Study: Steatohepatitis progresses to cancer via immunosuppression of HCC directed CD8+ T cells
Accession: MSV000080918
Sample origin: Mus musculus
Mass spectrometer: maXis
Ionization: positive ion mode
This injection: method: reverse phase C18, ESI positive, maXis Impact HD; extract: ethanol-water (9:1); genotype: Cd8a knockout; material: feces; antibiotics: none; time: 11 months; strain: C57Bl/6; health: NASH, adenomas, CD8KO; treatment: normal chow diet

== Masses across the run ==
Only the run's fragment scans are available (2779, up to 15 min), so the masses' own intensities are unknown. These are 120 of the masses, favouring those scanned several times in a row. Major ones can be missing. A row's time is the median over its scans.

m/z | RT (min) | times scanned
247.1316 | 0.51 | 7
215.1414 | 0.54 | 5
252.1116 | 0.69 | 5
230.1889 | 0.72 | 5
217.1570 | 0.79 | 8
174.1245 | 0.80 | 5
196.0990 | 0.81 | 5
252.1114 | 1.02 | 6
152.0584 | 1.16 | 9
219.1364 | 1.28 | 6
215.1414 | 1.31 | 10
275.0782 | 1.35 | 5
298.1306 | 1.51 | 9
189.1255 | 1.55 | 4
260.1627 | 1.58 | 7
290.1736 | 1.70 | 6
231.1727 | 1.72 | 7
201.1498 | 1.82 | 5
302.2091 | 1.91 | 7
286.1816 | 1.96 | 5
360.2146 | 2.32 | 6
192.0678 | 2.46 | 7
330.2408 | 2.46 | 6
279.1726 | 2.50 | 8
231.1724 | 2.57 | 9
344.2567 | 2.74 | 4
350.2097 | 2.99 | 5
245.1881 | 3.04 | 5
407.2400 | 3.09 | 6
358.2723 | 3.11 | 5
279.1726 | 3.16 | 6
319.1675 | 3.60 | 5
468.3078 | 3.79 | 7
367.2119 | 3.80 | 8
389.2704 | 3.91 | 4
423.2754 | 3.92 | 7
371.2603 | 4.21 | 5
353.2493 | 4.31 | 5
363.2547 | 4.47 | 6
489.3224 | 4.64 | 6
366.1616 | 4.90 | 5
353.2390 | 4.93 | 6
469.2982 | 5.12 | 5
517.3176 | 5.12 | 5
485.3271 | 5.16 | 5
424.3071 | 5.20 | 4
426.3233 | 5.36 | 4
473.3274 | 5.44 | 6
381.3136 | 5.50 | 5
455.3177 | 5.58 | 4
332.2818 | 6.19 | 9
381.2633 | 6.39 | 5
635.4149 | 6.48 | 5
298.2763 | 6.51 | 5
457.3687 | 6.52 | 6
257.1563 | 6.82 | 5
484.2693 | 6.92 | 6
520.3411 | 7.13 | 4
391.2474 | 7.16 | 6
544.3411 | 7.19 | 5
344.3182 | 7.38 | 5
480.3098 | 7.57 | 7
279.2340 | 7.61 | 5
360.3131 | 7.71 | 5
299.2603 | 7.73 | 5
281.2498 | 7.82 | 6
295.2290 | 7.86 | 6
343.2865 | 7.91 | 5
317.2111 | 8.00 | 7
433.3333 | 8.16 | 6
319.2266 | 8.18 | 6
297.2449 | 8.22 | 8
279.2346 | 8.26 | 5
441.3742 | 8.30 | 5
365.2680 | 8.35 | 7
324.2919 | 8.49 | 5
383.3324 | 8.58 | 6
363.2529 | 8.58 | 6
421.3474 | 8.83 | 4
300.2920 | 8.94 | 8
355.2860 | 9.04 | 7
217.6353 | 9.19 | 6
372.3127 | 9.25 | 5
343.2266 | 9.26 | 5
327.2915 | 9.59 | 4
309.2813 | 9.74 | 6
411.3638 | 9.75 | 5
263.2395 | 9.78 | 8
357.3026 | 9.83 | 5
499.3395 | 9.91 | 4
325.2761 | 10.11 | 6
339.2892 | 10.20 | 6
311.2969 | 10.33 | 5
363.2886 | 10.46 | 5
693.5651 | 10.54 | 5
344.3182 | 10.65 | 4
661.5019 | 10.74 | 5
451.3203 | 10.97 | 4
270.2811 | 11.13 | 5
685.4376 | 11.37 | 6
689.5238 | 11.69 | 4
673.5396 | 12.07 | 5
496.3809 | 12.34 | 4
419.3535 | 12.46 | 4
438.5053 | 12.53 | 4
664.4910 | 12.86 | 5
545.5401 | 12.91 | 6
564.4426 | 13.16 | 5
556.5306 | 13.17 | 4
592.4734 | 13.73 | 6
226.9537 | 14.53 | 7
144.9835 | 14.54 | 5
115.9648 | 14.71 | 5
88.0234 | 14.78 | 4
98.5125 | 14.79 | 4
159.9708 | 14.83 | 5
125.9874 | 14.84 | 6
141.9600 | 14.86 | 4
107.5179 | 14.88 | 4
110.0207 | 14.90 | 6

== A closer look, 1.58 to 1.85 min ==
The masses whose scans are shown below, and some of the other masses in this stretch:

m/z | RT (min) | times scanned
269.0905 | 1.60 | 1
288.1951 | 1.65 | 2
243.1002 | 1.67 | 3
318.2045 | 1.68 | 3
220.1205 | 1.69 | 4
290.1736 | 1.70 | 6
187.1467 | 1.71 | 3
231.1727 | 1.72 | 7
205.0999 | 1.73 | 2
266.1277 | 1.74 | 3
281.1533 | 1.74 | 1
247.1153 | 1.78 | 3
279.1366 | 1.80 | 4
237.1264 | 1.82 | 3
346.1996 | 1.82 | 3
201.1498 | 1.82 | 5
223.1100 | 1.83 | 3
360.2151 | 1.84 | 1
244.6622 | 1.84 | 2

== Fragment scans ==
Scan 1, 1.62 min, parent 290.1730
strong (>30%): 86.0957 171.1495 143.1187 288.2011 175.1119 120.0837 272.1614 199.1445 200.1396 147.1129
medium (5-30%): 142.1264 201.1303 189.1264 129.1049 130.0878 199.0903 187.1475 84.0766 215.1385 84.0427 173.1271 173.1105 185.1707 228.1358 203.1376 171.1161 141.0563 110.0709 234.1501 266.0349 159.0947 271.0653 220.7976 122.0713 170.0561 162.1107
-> Losses from the precursor: H2O to 272.1614. Tentative formulas, best first: C12H24N3O5+ 0.60. The first would be C12H23N3O5 as [M+H]+. If C12H24N3O5+: fragment formulas: 272.1614 C12H22N3O4+, 228.1358 C10H18N3O3+, 215.1385 C10H19N2O3+, 200.1396 C9H18N3O2+, 199.1445 C10H19N2O2+, 171.1495 C9H19N2O+, 147.1129 C6H15N2O2+, 143.1187 C7H15N2O+, 141.0563 C7H9O3+, 130.0878 C6H12NO2+, 122.0713 C6H8N3+, 110.0709 C5H8N3+, 86.0957 C5H12N+. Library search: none.

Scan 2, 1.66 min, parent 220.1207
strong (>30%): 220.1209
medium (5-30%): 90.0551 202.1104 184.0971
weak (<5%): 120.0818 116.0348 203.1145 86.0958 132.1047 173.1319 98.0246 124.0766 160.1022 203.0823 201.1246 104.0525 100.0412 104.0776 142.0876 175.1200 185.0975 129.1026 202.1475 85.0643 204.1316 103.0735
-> [M+H]+ of C9H17NO5, probably pantothenic acid, CC(C)(CO)C(O)C(=O)NCCC(=O)O. Confidence 0.89. Class: Organooxygen compounds.
Peak assignments: m/z 220.1209 precursor; m/z 184.0971 C9H14NO3+; m/z 124.0766 C7H10NO+; m/z 120.0818 C8H10N+; m/z 116.0348 C4H6NO3+ from *C(=O)NCCC(=O)O; m/z 98.0246 C4H4NO2+; m/z 90.0551 C3H8NO2+; m/z 86.0958 C5H12N+
Chance of each structure for C9H17NO5 [M+H]+: pantothenic acid, CC(C)(CO)C(O)C(=O)NCCC(=O)O 89%; other 11%

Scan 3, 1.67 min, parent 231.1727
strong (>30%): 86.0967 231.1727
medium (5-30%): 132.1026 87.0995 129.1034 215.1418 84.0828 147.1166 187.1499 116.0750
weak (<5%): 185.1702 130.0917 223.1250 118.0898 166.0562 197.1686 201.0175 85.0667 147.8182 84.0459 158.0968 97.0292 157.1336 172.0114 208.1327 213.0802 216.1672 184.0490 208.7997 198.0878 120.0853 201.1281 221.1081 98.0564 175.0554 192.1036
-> Ion C11H23N2O3+, likely [M+H]+ of C11H22N2O3; structure open. This scan alone may not settle the call. Confidence 0.90.
Peak assignments: m/z 231.1727 precursor; m/z 215.1418 C10H19N2O3+; m/z 132.1026 C6H14NO2+; m/z 129.1034 C6H13N2O+; m/z 86.0967 C5H12N+

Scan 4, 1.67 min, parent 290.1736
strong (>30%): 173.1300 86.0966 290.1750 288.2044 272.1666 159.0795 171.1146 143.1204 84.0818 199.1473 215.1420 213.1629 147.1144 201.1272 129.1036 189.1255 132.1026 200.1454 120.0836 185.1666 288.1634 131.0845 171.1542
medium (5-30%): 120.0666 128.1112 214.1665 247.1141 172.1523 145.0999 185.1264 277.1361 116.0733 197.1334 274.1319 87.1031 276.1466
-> Composition C12H24N3O5+; not identified further. This scan alone may not settle the call.

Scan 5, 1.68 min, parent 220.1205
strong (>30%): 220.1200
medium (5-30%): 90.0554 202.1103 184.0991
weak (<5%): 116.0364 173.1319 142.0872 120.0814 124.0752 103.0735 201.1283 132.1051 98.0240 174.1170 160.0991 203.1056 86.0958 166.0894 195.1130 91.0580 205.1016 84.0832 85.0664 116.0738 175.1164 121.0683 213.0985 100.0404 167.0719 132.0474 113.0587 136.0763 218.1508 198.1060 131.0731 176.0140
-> [M+H]+ of C9H17NO5, probably pantothenic acid, CC(C)(CO)C(O)C(=O)NCCC(=O)O. Confidence 0.86. Class: Organooxygen compounds. This scan alone may not settle the call.
Peak assignments: m/z 220.1200 precursor; m/z 184.0991 C9H14NO3+; m/z 142.0872 C7H12NO2+; m/z 124.0752 C7H10NO+; m/z 120.0814 C8H10N+; m/z 98.0240 C4H4NO2+; m/z 90.0554 C3H8NO2+; m/z 86.0958 C5H12N+
Chance of each structure for C9H17NO5 [M+H]+: pantothenic acid, CC(C)(CO)C(O)C(=O)NCCC(=O)O 86%; other 14%

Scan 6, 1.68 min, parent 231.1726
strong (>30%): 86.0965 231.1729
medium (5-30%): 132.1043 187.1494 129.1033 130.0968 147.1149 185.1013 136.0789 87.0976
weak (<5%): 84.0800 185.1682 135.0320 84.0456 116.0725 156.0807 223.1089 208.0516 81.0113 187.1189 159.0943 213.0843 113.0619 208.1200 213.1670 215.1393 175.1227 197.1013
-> Likely ValylIsoleucine, CCC(C)C(NC(=O)C(N)C(C)C)C(=O)O or a close isomer (C11H22N2O3, [M+H]+). This scan alone may not settle the call. Confidence 0.72.
Peak assignments: m/z 231.1729 precursor; m/z 147.1149 C6H15N2O2+; m/z 129.1033 C6H13N2O+; m/z 86.0965 C5H12N+; m/z 84.0800 C5H10N+

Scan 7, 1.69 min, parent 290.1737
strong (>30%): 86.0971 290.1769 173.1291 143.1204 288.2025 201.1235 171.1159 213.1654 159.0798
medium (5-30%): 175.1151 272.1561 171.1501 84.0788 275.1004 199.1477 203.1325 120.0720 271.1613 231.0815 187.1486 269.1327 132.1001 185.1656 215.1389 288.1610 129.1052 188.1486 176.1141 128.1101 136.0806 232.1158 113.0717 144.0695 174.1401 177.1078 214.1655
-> Small ions: 113.0717 C5H9N2O+, 86.0971 C5H12N+. Formula: undetermined. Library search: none.

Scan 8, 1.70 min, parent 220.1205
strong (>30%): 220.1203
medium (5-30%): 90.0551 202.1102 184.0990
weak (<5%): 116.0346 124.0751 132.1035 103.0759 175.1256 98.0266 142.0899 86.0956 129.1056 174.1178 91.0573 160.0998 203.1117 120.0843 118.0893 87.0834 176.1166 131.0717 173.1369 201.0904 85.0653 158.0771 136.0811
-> [M+H]+ of C9H17NO5, probably pantothenic acid, CC(C)(CO)C(O)C(=O)NCCC(=O)O. Confidence 0.85. Class: Organooxygen compounds. This scan alone may not settle the call.
Peak assignments: m/z 220.1203 precursor; m/z 184.0990 C9H14NO3+; m/z 132.1035 C6H14NO2+; m/z 124.0751 C7H10NO+; m/z 116.0346 C4H6NO3+ from *C(=O)NCCC(=O)O; m/z 103.0759 C5H11O2+ from *C(O)C(C)(C)CO; m/z 90.0551 C3H8NO2+; m/z 86.0956 C5H12N+
Chance of each structure for C9H17NO5 [M+H]+: pantothenic acid, CC(C)(CO)C(O)C(=O)NCCC(=O)O 85%; other 15%

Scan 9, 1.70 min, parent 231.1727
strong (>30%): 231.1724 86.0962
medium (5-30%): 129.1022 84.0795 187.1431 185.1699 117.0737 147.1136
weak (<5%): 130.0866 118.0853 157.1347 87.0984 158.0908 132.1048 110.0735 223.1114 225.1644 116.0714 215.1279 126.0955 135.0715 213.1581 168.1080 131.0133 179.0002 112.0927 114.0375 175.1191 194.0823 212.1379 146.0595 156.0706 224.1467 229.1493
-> Ion C11H23N2O3+, likely [M+H]+ of C11H22N2O3; structure open. This scan alone may not settle the call. Confidence 0.86.
Peak assignments: m/z 231.1724 precursor; m/z 157.1347 C8H17N2O+; m/z 147.1136 C6H15N2O2+; m/z 130.0866 C6H12NO2+; m/z 129.1022 C6H13N2O+; m/z 86.0962 C5H12N+
Chance of each structure for C11H22N2O3 [M+H]+: CCCCNCC(=O)NC(C(=O)O)C(C)C 27%; Leucylvaline, CC(C)CC(N)C(=O)NC(C(=O)O)C(C)C 10%; H-Ile-Val-OH, CCC(C)C(N)C(=O)NC(C(=O)O)C(C)C 6%; Valylleucine, CC(C)CC(NC(=O)C(N)C(C)C)C(=O)O 3%; other 54%

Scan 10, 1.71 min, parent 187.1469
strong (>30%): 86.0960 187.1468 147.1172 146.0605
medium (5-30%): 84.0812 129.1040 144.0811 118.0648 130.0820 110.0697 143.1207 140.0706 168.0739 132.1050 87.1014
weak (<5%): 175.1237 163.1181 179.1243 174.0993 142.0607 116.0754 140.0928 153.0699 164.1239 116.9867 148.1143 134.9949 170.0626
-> Small ions: 129.1040 C6H13N2O+. Formula: undetermined. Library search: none.

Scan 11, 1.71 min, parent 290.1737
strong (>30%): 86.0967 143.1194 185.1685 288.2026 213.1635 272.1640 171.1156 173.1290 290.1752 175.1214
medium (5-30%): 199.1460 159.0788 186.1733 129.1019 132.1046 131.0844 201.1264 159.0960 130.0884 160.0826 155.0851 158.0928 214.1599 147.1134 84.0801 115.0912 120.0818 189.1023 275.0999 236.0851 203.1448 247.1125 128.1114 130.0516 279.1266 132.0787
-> Ion C12H24N3O5+, likely [M+H]+ of C12H23N3O5; structure open. This scan alone may not settle the call. Confidence 0.70.
Peak assignments: m/z 290.1752 precursor; m/z 272.1640 C12H22N3O4+; m/z 199.1460 C10H19N2O2+; m/z 189.1023 C11H13N2O+; m/z 173.1290 C8H17N2O2+; m/z 158.0928 C6H12N3O2+; m/z 147.1134 C6H15N2O2+; m/z 143.1194 C7H15N2O+; m/z 130.0516 C5H8NO3+; m/z 129.1019 C6H13N2O+; m/z 120.0818 C8H10N+; m/z 86.0967 C5H12N+; m/z 84.0801 C5H10N+
Chance of each structure for C12H23N3O5 [M+H]+: Ser-Ala-Leu, CC(C)CC(NC(=O)C(C)NC(=O)C(N)CO)C(=O)O 4%; Gly-Thr-Leu, CC(C)CC(NC(=O)C(NC(=O)CN)C(C)O)C(=O)O 4%; Ala-Ser-Ile, CCC(C)C(NC(=O)C(CO)NC(=O)C(C)N)C(=O)O 3%; other 89%

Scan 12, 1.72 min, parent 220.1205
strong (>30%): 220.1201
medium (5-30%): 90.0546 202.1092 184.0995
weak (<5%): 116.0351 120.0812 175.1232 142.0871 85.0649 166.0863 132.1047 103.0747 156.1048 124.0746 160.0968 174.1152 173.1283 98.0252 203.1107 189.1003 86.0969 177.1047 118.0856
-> [M+H]+ of C9H17NO5, probably pantothenic acid, CC(C)(CO)C(O)C(=O)NCCC(=O)O. Confidence 0.83.
Peak assignments: m/z 220.1201 precursor; m/z 202.1092 C9H16NO4+; m/z 166.0863 C9H12NO2+; m/z 160.0968 C7H14NO3+ from *CNC(=O)C(O)C(C)(C)CO; m/z 142.0871 C7H12NO2+; m/z 120.0812 C8H10N+; m/z 116.0351 C4H6NO3+ from *C(=O)NCCC(=O)O; m/z 103.0747 C5H11O2+ from *C(O)C(C)(C)CO; m/z 98.0252 C4H4NO2+; m/z 90.0546 C3H8NO2+; m/z 85.0649 C5H9O+
Chance of each structure for C9H17NO5 [M+H]+: pantothenic acid, CC(C)(CO)C(O)C(=O)NCCC(=O)O 83%; other 17%

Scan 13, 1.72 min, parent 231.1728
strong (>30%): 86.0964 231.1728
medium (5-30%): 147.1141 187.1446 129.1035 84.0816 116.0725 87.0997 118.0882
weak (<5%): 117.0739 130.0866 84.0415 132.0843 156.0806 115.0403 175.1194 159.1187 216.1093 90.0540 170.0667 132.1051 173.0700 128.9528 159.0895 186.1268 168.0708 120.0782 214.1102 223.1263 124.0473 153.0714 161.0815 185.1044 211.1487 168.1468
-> Ion C11H23N2O3+, likely [M+H]+ of C11H22N2O3; structure open. Confidence 0.94.
Peak assignments: m/z 231.1728 precursor; m/z 187.1446 C9H19N2O2+; m/z 147.1141 C6H15N2O2+; m/z 130.0866 C6H12NO2+; m/z 129.1035 C6H13N2O+; m/z 118.0882 C5H12NO2+; m/z 116.0725 C5H10NO2+; m/z 86.0964 C5H12N+; m/z 84.0816 C5H10N+
Chance of each structure for C11H22N2O3 [M+H]+: CCCCNCC(=O)NC(C(=O)O)C(C)C 6%; Leucylvaline, CC(C)CC(N)C(=O)NC(C(=O)O)C(C)C 4%; other 90%

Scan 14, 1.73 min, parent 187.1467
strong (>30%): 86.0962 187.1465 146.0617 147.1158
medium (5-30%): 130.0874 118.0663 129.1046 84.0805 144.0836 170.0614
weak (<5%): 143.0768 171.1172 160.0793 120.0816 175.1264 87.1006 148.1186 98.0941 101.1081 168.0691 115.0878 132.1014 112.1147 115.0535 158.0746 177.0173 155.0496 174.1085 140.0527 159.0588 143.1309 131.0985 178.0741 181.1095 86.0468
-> Ion C9H19N2O2+, likely [M+H]+ of C9H18N2O2; structure open. Confidence 0.85.
Peak assignments: m/z 187.1465 precursor; m/z 130.0874 C6H12NO2+; m/z 120.0816 C8H10N+; m/z 86.0962 C5H12N+; m/z 84.0805 C5H10N+

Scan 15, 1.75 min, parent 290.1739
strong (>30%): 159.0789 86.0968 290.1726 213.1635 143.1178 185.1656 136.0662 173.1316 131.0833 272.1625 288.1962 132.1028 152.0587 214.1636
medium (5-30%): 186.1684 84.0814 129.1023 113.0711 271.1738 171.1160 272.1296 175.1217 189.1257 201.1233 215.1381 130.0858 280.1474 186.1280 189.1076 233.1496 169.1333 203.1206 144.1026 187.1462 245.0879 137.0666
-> Ion C12H24N3O5+, likely [M+H]+ of C12H23N3O5; structure open. This scan alone may not settle the call. Confidence 0.86.
Peak assignments: m/z 290.1726 precursor; m/z 272.1625 C12H22N3O4+; m/z 233.1496 C10H21N2O4+; m/z 201.1233 C9H17N2O3+; m/z 189.1257 C8H17N2O3+; m/z 187.1462 C9H19N2O2+; m/z 185.1656 C10H21N2O+; m/z 169.1333 C9H17N2O+; m/z 144.1026 C7H14NO2+; m/z 143.1178 C7H15N2O+; m/z 132.1028 C6H14NO2+; m/z 131.0833 C5H11N2O2+; m/z 130.0858 C6H12NO2+; m/z 129.1023 C6H13N2O+; m/z 113.0711 C5H9N2O+; m/z 86.0968 C5H12N+; m/z 84.0814 C5H10N+

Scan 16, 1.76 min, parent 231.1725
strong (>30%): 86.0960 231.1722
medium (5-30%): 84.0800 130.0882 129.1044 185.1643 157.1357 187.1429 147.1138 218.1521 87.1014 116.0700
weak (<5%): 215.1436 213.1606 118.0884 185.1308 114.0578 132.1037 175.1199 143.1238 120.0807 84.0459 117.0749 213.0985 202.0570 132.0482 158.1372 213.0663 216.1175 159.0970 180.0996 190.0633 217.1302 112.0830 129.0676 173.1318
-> Ion C11H23N2O3+, likely [M+H]+ of C11H22N2O3; structure open. Confidence 0.97. Class: Carboxylic acids and derivatives.
Peak assignments: m/z 231.1722 precursor; m/z 147.1138 C6H15N2O2+; m/z 130.0882 C6H12NO2+; m/z 116.0700 C5H10NO2+; m/z 86.0960 C5H12N+; m/z 84.0800 C5H10N+
Chance of each structure for C11H22N2O3 [M+H]+: CCCCNCC(=O)NC(C(=O)O)C(C)C 6%; Leucylvaline, CC(C)CC(N)C(=O)NC(C(=O)O)C(C)C 4%; other 90%

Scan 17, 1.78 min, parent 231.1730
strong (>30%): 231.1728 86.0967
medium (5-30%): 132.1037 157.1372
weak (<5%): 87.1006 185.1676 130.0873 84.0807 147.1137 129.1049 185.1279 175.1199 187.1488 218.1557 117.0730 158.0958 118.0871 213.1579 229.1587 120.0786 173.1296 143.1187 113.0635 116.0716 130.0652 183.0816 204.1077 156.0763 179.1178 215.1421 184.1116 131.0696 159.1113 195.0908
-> Ion C11H23N2O3+, likely [M+H]+ of C11H22N2O3; structure open. Confidence 0.97. Class: Carboxylic acids and derivatives.
Peak assignments: m/z 231.1728 precursor; m/z 147.1137 C6H15N2O2+; m/z 132.1037 C6H14NO2+; m/z 130.0873 C6H12NO2+; m/z 86.0967 C5H12N+; m/z 84.0807 C5H10N+
Chance of each structure for C11H22N2O3 [M+H]+: CCCCNCC(=O)NC(C(=O)O)C(C)C 6%; Leucylvaline, CC(C)CC(N)C(=O)NC(C(=O)O)C(C)C 4%; other 90%

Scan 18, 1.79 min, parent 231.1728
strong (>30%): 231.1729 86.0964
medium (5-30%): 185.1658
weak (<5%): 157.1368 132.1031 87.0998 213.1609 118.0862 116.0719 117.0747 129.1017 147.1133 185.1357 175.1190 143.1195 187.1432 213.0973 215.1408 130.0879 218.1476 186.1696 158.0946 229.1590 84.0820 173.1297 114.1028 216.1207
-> Ion C11H23N2O3+, likely [M+H]+ of C11H22N2O3; structure open. Confidence 0.98.
Peak assignments: m/z 231.1729 precursor; m/z 213.1609 C11H21N2O2+; m/z 185.1658 C10H21N2O+; m/z 132.1031 C6H14NO2+; m/z 118.0862 C5H12NO2+; m/z 86.0964 C5H12N+

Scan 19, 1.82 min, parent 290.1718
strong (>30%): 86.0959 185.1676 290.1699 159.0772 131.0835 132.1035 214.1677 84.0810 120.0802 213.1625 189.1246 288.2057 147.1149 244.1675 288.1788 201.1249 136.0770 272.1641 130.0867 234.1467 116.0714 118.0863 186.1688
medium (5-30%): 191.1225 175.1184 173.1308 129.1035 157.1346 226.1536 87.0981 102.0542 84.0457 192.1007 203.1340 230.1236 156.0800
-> Losses from the precursor: CH2O2 to 244.1675. Small ions: 132.1035 C6H14NO2+, 118.0863 C5H12NO2+, 116.0714 C5H10NO2+, 102.0542 C4H8NO2+, 86.0959 C5H12N+, 84.0810 C5H10N+, 84.0457 C4H6NO+. Formula: undetermined. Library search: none.

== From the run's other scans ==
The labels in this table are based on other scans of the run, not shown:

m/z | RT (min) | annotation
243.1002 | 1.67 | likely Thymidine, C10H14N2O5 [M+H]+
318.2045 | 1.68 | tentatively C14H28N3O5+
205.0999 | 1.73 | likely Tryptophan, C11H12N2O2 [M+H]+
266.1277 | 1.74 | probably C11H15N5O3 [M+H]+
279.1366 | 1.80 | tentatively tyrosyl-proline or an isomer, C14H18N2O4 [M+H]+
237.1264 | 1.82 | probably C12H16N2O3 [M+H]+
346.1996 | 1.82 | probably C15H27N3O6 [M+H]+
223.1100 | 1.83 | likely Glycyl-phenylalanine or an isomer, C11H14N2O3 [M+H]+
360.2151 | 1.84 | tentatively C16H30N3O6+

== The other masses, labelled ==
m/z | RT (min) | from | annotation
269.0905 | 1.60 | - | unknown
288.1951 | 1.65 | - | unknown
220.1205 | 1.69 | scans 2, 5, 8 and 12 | likely pantothenic acid, C9H17NO5 [M+H]+
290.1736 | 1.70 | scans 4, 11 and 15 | probably C12H23N3O5 [M+H]+
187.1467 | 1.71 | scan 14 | probably C9H18N2O2 [M+H]+
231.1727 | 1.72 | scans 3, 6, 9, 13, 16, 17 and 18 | likely ValylIsoleucine or an isomer, C11H22N2O3 [M+H]+
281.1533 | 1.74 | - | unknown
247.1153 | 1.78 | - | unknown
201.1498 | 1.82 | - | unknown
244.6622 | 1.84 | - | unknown